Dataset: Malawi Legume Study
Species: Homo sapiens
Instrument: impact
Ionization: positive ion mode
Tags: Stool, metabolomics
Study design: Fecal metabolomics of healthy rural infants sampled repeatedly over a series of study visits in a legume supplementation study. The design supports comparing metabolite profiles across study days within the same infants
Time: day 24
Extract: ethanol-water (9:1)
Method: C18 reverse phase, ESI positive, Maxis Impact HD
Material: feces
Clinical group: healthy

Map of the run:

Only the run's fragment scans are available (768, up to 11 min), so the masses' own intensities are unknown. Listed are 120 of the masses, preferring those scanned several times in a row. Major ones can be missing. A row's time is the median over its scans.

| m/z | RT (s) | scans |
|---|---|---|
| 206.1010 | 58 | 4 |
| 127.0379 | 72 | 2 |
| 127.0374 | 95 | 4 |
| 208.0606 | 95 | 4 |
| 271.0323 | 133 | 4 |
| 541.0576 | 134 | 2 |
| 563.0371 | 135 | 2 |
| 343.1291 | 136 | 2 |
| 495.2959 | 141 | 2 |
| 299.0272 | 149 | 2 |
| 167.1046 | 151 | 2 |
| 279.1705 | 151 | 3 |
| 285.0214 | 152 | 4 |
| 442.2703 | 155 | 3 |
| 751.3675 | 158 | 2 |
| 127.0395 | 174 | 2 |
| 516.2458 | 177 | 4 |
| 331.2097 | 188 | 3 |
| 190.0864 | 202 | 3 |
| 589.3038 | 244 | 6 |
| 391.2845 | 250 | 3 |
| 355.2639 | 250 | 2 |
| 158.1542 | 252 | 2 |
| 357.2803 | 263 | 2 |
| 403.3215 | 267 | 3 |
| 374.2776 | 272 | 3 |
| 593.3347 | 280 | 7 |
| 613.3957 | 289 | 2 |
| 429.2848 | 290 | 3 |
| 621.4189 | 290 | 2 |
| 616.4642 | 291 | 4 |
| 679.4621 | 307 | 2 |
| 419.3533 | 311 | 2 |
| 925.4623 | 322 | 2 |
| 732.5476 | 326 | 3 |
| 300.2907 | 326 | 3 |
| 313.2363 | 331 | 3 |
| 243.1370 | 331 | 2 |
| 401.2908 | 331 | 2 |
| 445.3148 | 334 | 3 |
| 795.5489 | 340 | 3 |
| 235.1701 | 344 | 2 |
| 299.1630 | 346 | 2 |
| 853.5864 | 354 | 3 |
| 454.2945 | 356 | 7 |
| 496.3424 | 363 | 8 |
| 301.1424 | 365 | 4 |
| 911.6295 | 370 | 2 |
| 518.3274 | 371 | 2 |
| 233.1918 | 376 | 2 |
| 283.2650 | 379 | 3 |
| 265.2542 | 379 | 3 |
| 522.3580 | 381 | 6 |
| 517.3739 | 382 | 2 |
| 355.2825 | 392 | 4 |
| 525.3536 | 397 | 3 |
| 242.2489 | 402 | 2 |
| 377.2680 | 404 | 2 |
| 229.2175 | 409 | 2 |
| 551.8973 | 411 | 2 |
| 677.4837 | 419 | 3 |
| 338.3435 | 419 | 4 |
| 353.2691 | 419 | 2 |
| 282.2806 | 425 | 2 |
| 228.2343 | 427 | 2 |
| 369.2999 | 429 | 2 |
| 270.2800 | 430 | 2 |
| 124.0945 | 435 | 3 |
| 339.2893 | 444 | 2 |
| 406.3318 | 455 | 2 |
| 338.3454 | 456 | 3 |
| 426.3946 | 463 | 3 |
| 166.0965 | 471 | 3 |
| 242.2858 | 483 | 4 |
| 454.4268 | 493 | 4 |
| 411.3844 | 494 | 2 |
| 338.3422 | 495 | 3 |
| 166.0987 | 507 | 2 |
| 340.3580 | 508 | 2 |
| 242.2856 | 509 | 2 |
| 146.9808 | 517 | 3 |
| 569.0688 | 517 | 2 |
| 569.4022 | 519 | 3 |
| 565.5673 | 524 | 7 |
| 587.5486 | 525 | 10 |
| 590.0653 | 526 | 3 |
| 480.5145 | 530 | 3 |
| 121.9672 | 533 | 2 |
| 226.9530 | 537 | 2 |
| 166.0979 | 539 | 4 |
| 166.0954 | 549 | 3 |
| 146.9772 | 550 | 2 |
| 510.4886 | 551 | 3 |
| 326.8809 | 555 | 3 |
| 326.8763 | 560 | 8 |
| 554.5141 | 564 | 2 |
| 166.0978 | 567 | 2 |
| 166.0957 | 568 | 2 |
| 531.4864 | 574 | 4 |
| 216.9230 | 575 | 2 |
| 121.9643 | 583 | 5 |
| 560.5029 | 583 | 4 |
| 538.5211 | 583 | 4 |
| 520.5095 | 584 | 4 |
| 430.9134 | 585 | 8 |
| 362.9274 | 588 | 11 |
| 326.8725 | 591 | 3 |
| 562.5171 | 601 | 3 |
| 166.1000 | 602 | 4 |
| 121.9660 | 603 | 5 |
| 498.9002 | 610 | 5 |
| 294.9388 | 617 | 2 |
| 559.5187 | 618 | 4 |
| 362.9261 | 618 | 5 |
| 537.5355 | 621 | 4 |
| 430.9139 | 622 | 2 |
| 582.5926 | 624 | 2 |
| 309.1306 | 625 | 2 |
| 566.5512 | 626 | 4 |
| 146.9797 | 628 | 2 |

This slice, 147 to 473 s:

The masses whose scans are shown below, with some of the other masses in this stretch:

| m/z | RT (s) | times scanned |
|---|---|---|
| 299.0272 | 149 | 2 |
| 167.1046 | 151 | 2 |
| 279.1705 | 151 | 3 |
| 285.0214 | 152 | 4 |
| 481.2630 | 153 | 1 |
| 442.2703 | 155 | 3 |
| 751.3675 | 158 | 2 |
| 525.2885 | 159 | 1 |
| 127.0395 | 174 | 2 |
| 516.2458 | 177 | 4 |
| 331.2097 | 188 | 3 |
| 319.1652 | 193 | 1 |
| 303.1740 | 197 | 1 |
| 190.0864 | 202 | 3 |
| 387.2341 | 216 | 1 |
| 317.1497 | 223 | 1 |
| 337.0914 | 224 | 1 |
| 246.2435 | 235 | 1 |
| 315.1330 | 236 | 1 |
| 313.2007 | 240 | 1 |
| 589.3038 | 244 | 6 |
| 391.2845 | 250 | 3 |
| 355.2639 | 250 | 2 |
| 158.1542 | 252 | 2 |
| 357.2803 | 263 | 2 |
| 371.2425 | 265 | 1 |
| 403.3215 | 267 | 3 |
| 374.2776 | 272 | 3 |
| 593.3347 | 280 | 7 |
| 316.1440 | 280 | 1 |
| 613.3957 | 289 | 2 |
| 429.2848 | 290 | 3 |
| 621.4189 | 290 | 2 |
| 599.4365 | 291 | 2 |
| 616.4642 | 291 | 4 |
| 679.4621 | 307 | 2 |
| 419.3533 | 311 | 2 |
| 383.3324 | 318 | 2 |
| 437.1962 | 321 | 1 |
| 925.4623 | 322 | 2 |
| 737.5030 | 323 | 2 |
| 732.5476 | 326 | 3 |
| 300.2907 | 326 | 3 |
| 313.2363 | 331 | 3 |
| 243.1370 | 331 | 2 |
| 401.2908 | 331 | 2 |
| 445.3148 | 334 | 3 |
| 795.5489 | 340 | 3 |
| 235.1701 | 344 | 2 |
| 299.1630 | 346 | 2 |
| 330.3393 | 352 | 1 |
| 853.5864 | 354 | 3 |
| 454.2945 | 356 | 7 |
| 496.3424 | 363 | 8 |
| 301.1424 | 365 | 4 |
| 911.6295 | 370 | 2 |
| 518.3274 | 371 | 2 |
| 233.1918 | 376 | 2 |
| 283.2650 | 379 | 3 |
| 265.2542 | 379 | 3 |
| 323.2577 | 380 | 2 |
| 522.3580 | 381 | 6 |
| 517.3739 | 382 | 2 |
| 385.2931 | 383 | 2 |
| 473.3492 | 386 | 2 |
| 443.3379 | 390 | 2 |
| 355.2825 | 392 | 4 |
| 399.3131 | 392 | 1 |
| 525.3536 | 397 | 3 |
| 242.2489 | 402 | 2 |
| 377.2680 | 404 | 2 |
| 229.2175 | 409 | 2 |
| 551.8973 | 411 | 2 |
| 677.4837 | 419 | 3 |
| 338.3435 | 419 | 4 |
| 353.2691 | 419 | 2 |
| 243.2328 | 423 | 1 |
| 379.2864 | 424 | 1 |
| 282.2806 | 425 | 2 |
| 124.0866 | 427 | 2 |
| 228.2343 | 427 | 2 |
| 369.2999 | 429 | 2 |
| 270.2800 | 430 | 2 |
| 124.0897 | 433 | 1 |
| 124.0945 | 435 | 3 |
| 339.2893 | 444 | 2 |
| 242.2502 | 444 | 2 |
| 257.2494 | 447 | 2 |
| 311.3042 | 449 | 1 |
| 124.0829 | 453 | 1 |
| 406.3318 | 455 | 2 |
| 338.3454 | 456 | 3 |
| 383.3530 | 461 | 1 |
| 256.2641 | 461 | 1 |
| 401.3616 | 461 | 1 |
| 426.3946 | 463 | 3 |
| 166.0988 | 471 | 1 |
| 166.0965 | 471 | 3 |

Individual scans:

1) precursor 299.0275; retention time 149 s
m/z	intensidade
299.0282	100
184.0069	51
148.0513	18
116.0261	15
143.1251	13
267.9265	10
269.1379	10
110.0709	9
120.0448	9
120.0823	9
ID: Tentative composition C10H11N4O3S2+. A better scan would help confirm this.

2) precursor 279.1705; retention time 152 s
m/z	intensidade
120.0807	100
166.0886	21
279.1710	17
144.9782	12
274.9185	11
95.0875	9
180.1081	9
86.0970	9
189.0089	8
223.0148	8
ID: Tentatively H-Leu-Phe-OH, CC(C)CC(N)C(=O)NC(Cc1ccccc1)C(=O)O or a related isomer (C15H22N2O3, [M+H]+).
Fragment ions:
- m/z 279.1710 C15H23N2O3+ (precursor)
- m/z 120.0807 C8H10N+
- m/z 86.0970 C5H12N+

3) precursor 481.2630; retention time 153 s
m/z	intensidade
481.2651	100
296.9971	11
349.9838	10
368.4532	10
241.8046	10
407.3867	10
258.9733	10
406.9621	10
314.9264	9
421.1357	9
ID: Tentative composition C20H42NaO11+. Another ion of the same compound would help confirm this.

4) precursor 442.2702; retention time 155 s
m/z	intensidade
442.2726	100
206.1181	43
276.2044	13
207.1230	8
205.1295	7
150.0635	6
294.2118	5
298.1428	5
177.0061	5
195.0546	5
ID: Tentative composition C25H36N3O4+. A better scan would help confirm this.
Fragment ions:
- m/z 442.2726 C25H36N3O4+ (precursor)
- m/z 298.1428 C18H20NO3+
- m/z 206.1181 C12H16NO2+
- m/z 195.0546 C12H7N2O+

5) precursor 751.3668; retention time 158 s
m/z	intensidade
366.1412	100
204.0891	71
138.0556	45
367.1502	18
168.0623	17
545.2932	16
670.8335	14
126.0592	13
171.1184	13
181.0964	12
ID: No formula scored well. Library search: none.

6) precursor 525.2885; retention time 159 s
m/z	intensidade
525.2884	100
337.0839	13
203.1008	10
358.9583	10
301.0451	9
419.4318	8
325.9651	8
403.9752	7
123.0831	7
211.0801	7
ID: Ion formula C22H46NaO12+; adduct and structure open. Another ion of the same compound would help confirm this.

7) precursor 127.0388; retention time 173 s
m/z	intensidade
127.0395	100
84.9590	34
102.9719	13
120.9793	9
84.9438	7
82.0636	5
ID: Tentative composition C6H7O3+.

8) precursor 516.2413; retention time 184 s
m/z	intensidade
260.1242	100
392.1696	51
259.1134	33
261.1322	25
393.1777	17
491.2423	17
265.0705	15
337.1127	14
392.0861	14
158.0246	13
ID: Ranked ion formulas (unconfirmed): C22H39NNaO11+ 0.09. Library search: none.

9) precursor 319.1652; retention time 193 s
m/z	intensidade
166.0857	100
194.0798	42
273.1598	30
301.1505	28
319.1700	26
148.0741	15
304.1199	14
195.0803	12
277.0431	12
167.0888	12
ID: C17H23N2O4+; most likely C17H22N2O4 as [M+H]+. No structure assigned.
Structure candidates for C17H22N2O4 [M+H]+, most likely first:
- CCc1c(Cc2[nH]c(C(=O)O)c(C)c2CC)[nH]c(C(=O)O)c1C (0.14)
- other (0.86)
Fragment ions:
- m/z 273.1598 C16H21N2O2+ (CH2O2 lost)
- m/z 194.0798 C10H12NO3+
- m/z 166.0857 C9H12NO2+

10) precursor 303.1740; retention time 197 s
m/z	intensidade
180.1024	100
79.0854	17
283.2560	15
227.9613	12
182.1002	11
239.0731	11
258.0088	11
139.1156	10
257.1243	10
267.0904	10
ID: No formula scored well. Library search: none.

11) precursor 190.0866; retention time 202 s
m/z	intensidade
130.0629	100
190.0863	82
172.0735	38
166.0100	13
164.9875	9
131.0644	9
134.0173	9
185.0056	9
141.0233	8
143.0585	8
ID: Ion formula C11H12NO2+; adduct and structure open.

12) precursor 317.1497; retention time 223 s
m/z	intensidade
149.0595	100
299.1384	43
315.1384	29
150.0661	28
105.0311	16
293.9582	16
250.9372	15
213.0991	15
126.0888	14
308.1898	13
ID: C17H21N2O4+; most likely C17H20N2O4 as [M+H]+. No structure assigned.

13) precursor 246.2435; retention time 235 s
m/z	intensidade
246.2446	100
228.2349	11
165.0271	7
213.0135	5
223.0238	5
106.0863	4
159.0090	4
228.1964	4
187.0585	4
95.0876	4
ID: Tentative composition C14H32NO2+.

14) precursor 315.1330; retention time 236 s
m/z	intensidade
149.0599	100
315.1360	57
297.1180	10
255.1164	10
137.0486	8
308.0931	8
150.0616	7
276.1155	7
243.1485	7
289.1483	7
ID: Tentative composition C17H19N2O4+.
Fragment ions:
- m/z 315.1360 C17H19N2O4+ (precursor)
- m/z 243.1485 C15H19N2O+ (C2O3 lost)
- m/z 149.0599 C9H9O2+

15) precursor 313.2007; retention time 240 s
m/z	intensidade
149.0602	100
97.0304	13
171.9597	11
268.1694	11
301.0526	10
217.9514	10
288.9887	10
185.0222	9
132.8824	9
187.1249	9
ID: Ranked ion formulas (unconfirmed): C17H29O5+ 0.09. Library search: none.

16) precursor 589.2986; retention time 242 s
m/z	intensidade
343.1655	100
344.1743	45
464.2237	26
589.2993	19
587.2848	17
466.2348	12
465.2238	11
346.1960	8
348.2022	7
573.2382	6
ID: C33H41N4O6+; most likely C33H40N4O6 as [M+H]+. No structure assigned. A better scan would help confirm this.
Structure candidates for C33H40N4O6 [M+H]+, most likely first:
- C=CC1=C(C)C(CC2=NC(=Cc3[nH]c(CC4NC(=O)C(C)=C4CC)c(C)c3CCC(=O)O)C(CCC(=O)O)=C2C)NC1=O (0.35)
- C=CC1=C(C)C(=O)NC1CC1=NC(=Cc2[nH]c(CC3NC(=O)C(CC)=C3C)c(C)c2CCC(=O)O)C(CCC(=O)O)=C1C (0.04)
- other (0.61)
Fragment ions:
- m/z 589.2993 C33H41N4O6+ (precursor)
- m/z 465.2238 C28H33O6+
- m/z 464.2237 C31H30NO3+
- m/z 346.1960 C15H28N3O6+
- m/z 344.1743 C22H22N3O+
- m/z 343.1655 C19H23N2O4+

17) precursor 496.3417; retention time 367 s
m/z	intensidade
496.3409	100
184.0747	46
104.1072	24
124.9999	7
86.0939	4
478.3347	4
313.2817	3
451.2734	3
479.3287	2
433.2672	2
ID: Level 3: LPC 16:0 | C24H50NO7P | [M+H]+.
Fragment ions:
- m/z 496.3409 C24H51NO7P+ (precursor)
- m/z 124.9999 C2H6O4P+
- m/z 104.1072 C5H14NO+

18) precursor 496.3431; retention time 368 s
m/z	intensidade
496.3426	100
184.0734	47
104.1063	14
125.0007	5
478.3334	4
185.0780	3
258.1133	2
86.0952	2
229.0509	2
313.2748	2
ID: Fragments are those of a lysophosphatidylcholine. Mass fits LPC 16:0, C24H50NO7P, as [M+H]+. Branching and the place of the chain on the backbone are not determined.
Fragment ions:
- m/z 496.3426 C24H51NO7P+ (precursor)
- m/z 313.2748 C19H37O3+
- m/z 184.0734 C5H15NO4P+
- m/z 125.0007 C2H6O4P+
- m/z 104.1063 C5H14NO+
- m/z 86.0952 C5H12N+

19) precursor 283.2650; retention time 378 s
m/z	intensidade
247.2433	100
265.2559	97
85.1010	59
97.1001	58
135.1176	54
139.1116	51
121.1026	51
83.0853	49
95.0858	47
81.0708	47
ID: Ion formula C18H35O2+; adduct and structure open.
Fragment ions:
- m/z 247.2433 C18H31+ (2 H2O lost)
- m/z 139.1116 C9H15O+
- m/z 135.1176 C10H15+
- m/z 97.1001 C7H13+
- m/z 95.0858 C7H11+
- m/z 85.1010 C6H13+
- m/z 83.0853 C6H11+
- m/z 81.0708 C6H9+

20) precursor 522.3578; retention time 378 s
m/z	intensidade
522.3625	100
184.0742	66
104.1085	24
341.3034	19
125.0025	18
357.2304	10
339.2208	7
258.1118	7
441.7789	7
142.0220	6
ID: Lipid: LPC 18:1 (C26H52NO7P, [M+H]+). The chain is known only by its carbons and double bonds.
Fragment ions:
- m/z 341.3034 C21H41O3+
- m/z 184.0742 C5H15NO4P+

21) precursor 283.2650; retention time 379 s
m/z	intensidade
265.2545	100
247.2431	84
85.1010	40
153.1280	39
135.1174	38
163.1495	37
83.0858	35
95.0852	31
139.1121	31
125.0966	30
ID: Ion formula C18H35O2+; adduct and structure open.
Fragment ions:
- m/z 265.2545 C18H33O+ (H2O lost)
- m/z 247.2431 C18H31+ (2 H2O lost)
- m/z 153.1280 C10H17O+
- m/z 139.1121 C9H15O+
- m/z 135.1174 C10H15+
- m/z 125.0966 C8H13O+
- m/z 95.0852 C7H11+
- m/z 85.1010 C6H13+
- m/z 83.0858 C6H11+

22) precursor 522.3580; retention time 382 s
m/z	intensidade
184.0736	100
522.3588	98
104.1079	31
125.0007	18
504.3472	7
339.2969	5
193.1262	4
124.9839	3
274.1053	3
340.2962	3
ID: [M+H]+ of LPC 18:1, C26H52NO7P (rule-based lipid annotation). The chain is known only by its carbons and double bonds.
Fragment ions:
- m/z 522.3588 C26H53NO7P+ (precursor)
- m/z 504.3472 C26H51NO6P+ (H2O lost)
- m/z 184.0736 C5H15NO4P+
- m/z 125.0007 C2H6O4P+
- m/z 104.1079 C5H14NO+

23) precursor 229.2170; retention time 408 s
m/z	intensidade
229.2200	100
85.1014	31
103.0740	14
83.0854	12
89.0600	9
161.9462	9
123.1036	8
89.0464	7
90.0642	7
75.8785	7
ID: By mass alone: 89.0600 C4H9O2+, 85.1014 C6H13+, 83.0854 C6H11+. No formula scored well. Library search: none.

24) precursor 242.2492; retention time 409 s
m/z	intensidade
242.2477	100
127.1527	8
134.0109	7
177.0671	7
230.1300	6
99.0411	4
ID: Tentative composition C15H32NO+. A better scan would help confirm this.

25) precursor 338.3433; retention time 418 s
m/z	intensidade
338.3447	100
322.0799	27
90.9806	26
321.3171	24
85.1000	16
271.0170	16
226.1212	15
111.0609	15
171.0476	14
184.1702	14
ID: Tentative composition C22H44NO+. A better scan would help confirm this.

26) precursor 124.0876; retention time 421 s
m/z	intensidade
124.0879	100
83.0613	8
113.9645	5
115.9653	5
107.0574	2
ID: Ion formula C6H10N3+; adduct and structure open. A better scan would help confirm this.

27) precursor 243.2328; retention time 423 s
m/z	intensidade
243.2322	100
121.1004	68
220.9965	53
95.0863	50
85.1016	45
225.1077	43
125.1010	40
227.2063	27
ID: Tentative composition C15H31O2+.
Structure candidates for C15H30O2 [M+H]+, most likely first:
- Methyl 2,4,8-trimethylundecanoate, CCCC(C)CCCC(C)CC(C)C(=O)OC (0.11)
- methyl (2R,5S)-2,5-dimethyldodecanoate, CCCCCCCC(C)CCC(C)C(=O)OC (0.04)
- other (0.85)
Fragment ions:
- m/z 243.2322 C15H31O2+ (precursor)
- m/z 121.1004 C9H13+
- m/z 95.0863 C7H11+
- m/z 85.1016 C6H13+

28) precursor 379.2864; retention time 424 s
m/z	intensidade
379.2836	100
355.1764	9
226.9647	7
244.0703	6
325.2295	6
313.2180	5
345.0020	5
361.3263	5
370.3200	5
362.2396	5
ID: Tentative composition C23H39O4+. A better scan would help confirm this.

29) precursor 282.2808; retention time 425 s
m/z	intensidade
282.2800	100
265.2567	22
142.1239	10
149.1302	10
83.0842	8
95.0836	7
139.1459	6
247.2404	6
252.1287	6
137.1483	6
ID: Tentative composition C18H36NO+.

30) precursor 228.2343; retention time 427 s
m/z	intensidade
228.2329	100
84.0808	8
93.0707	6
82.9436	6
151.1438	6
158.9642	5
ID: Tentative composition C14H30NO+. A better scan would help confirm this.

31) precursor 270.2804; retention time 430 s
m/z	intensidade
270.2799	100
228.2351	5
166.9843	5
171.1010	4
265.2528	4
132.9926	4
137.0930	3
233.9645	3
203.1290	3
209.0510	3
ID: Tentative composition C17H36NO+. A better scan would help confirm this.

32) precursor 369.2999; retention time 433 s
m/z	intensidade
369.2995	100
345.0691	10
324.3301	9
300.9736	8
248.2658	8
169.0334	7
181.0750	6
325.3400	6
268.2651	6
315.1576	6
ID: Tentative composition C22H41O4+. A better scan would help confirm this.

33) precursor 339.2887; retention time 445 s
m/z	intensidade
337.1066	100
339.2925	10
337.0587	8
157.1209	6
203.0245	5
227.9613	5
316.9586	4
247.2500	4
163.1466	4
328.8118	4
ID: Tentative composition C21H39O3+. A better scan would help confirm this. Some main peaks are unassigned, so the spectrum may be mixed.

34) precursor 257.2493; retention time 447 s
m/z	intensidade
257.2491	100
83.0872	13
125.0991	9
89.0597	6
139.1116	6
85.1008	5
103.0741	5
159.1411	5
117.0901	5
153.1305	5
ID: Tentative composition C16H33O2+.

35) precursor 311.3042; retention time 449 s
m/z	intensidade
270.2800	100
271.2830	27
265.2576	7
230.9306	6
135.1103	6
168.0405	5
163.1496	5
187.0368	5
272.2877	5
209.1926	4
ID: Tentative composition C19H39N2O+. A better scan would help confirm this.
Fragment ions:
- m/z 270.2800 C17H36NO+ (C2H3N lost)

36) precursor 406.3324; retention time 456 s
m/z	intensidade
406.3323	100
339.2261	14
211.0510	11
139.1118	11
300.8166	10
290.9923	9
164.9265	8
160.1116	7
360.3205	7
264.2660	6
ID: Ion formula C25H44NO3+; adduct and structure open. A better scan would help confirm this.

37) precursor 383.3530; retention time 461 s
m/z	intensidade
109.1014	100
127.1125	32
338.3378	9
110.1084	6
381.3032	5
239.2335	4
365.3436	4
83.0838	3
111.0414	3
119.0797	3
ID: C24H47O3+; most likely C24H46O3 as [M+H]+. No structure assigned.
Fragment ions:
- m/z 365.3436 C24H45O2+ (H2O lost)
- m/z 127.1125 C8H15O+
- m/z 109.1014 C8H13+

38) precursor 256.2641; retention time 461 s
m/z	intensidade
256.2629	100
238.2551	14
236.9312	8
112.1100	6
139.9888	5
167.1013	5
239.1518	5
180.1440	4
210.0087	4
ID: Tentative composition C16H34NO+.

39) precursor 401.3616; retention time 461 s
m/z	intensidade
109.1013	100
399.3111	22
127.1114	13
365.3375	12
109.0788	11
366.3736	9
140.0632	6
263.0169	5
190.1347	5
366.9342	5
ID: Tentative composition C24H49O4+. A better scan would help confirm this.
Fragment ions:
- m/z 127.1114 C8H15O+
- m/z 109.1013 C8H13+

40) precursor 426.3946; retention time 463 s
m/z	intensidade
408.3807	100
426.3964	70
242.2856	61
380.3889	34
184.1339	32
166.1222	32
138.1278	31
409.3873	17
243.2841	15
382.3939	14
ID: Ion formula C26H52NO3+; adduct and structure open.
Fragment ions:
- m/z 426.3964 C26H52NO3+ (precursor)
- m/z 408.3807 C26H50NO2+ (H2O lost)
- m/z 380.3889 C25H50NO+ (CH2O2 lost)
- m/z 242.2856 C16H36N+
- m/z 184.1339 C10H18NO2+
- m/z 166.1222 C10H16NO+
- m/z 138.1278 C9H16N+

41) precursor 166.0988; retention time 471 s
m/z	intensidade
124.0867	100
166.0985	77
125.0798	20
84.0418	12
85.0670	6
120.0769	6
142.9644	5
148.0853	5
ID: C8H12N3O+; most likely C8H11N3O as [M+H]+. No structure assigned.
Structure candidates for C8H11N3O [M+H]+, most likely first:
- CC(=O)Nc1ccc(C)c(N)n1 (in silico) (0.05)
- CC(=O)Nc1nc(N)ccc1C (in silico) (0.05)
- other (0.90)
Fragment ions:
- m/z 166.0985 C8H12N3O+ (precursor)
- m/z 124.0867 C6H10N3+ (C2H2O lost)

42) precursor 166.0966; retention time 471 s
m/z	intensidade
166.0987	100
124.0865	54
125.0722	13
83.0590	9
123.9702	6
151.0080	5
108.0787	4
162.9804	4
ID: Neutral losses: C2H2O to 124.0865. No formula scored well. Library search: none.

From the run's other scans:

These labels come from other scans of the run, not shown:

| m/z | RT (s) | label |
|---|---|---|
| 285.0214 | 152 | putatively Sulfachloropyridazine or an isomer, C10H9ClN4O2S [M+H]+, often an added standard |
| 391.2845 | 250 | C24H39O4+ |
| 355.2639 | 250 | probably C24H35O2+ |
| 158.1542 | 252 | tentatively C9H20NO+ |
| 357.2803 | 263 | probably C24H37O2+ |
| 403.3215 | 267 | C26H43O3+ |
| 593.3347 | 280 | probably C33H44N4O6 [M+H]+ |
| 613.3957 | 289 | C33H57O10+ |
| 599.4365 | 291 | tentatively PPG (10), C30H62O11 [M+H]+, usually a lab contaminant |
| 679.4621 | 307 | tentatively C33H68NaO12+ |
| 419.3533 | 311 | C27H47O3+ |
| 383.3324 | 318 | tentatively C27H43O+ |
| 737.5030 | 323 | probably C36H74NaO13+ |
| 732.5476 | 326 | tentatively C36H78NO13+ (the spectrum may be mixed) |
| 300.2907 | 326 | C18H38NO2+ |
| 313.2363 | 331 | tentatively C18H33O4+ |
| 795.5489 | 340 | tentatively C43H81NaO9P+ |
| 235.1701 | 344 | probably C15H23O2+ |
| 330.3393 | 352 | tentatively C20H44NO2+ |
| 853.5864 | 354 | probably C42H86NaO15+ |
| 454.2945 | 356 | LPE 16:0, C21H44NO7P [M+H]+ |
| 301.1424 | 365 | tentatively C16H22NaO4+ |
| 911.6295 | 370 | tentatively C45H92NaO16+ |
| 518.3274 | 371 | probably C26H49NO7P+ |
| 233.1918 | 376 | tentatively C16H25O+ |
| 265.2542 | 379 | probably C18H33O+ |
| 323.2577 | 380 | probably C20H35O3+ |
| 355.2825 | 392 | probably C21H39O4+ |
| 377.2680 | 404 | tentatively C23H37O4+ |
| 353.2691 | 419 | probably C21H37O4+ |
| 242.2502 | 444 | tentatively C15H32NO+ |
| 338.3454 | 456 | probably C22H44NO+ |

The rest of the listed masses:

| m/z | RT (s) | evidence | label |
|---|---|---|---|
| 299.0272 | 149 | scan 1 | tentatively C10H11N4O3S2+ |
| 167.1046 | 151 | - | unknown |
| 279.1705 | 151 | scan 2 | tentatively H-Leu-Phe-OH or an isomer, C15H22N2O3 [M+H]+ |
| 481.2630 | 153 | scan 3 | tentatively C20H42NaO11+ |
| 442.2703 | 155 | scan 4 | tentatively C25H36N3O4+ |
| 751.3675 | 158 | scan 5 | unknown |
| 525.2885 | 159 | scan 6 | probably C22H46NaO12+ |
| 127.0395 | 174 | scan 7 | tentatively C6H7O3+ |
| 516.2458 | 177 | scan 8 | unknown |
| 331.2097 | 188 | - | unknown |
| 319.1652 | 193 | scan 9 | probably C17H22N2O4 [M+H]+ |
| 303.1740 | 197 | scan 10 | unknown |
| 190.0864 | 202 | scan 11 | probably C11H12NO2+ |
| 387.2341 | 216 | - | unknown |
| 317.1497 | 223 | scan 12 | probably C17H20N2O4 [M+H]+ |
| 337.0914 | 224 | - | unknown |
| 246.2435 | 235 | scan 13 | tentatively C14H32NO2+ |
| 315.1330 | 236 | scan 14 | tentatively C17H19N2O4+ |
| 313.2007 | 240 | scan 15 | unknown |
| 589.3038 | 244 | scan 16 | probably C33H40N4O6 [M+H]+ |
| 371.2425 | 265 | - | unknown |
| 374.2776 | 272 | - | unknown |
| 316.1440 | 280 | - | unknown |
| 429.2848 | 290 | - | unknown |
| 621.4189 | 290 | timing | probably [M+Na]+ of the molecule that gives 599.4365 (tentatively PPG (10)), usually a lab contaminant |
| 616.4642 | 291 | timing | probably [M+NH4]+ of the molecule that gives 599.4365 (tentatively PPG (10)), usually a lab contaminant |
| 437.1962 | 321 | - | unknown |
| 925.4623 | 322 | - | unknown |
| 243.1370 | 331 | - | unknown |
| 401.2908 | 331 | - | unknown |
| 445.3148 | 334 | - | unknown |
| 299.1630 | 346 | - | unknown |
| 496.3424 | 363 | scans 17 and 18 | LPC 16:0, C24H50NO7P [M+H]+ |
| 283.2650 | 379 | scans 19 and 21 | C18H35O2+ |
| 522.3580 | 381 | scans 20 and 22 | LPC 18:1, C26H52NO7P [M+H]+ |
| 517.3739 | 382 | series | probably a PEG-type polymer or detergent, in a series 44.026 Da apart in neutral mass |
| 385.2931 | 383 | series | probably a PEG-type polymer or detergent, in a series 44.026 Da apart in neutral mass |
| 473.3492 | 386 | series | probably a PEG-type polymer or detergent, in a series 44.026 Da apart in neutral mass |
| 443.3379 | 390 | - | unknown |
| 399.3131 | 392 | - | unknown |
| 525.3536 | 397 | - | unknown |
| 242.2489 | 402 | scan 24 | tentatively C15H32NO+ |
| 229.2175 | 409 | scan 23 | unknown |
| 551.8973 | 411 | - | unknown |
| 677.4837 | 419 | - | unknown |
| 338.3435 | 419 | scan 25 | tentatively C22H44NO+ |
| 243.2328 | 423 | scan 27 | tentatively C15H31O2+ |
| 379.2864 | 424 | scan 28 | tentatively C23H39O4+ |
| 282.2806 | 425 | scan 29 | tentatively C18H36NO+ |
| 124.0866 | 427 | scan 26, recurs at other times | probably C6H10N3+ (perhaps background, or a peak's tail) |
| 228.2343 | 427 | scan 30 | tentatively C14H30NO+ |
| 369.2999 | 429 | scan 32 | tentatively C22H41O4+ |
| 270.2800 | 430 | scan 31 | tentatively C17H36NO+ |
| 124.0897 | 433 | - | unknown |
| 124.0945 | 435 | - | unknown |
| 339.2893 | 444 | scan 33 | tentatively C21H39O3+ (the spectrum may be mixed) |
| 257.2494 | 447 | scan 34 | tentatively C16H33O2+ |
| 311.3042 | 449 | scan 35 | tentatively C19H39N2O+ |
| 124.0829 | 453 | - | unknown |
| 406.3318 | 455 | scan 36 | probably C25H44NO3+ |
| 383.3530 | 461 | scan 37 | probably C24H46O3 [M+H]+ |
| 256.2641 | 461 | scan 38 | tentatively C16H34NO+ |
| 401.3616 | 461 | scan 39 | tentatively C24H49O4+ |
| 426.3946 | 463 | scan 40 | C26H52NO3+ |
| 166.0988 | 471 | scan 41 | probably C8H11N3O [M+H]+ |
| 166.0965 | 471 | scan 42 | unknown |

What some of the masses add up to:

- At 291 s, 3 masses probably come from one molecule, tentatively PPG (10) (C30H62O11), usually a lab contaminant: 599.4365 [M+H]+, 621.4189 [M+Na]+ and 616.4642 [M+NH4]+.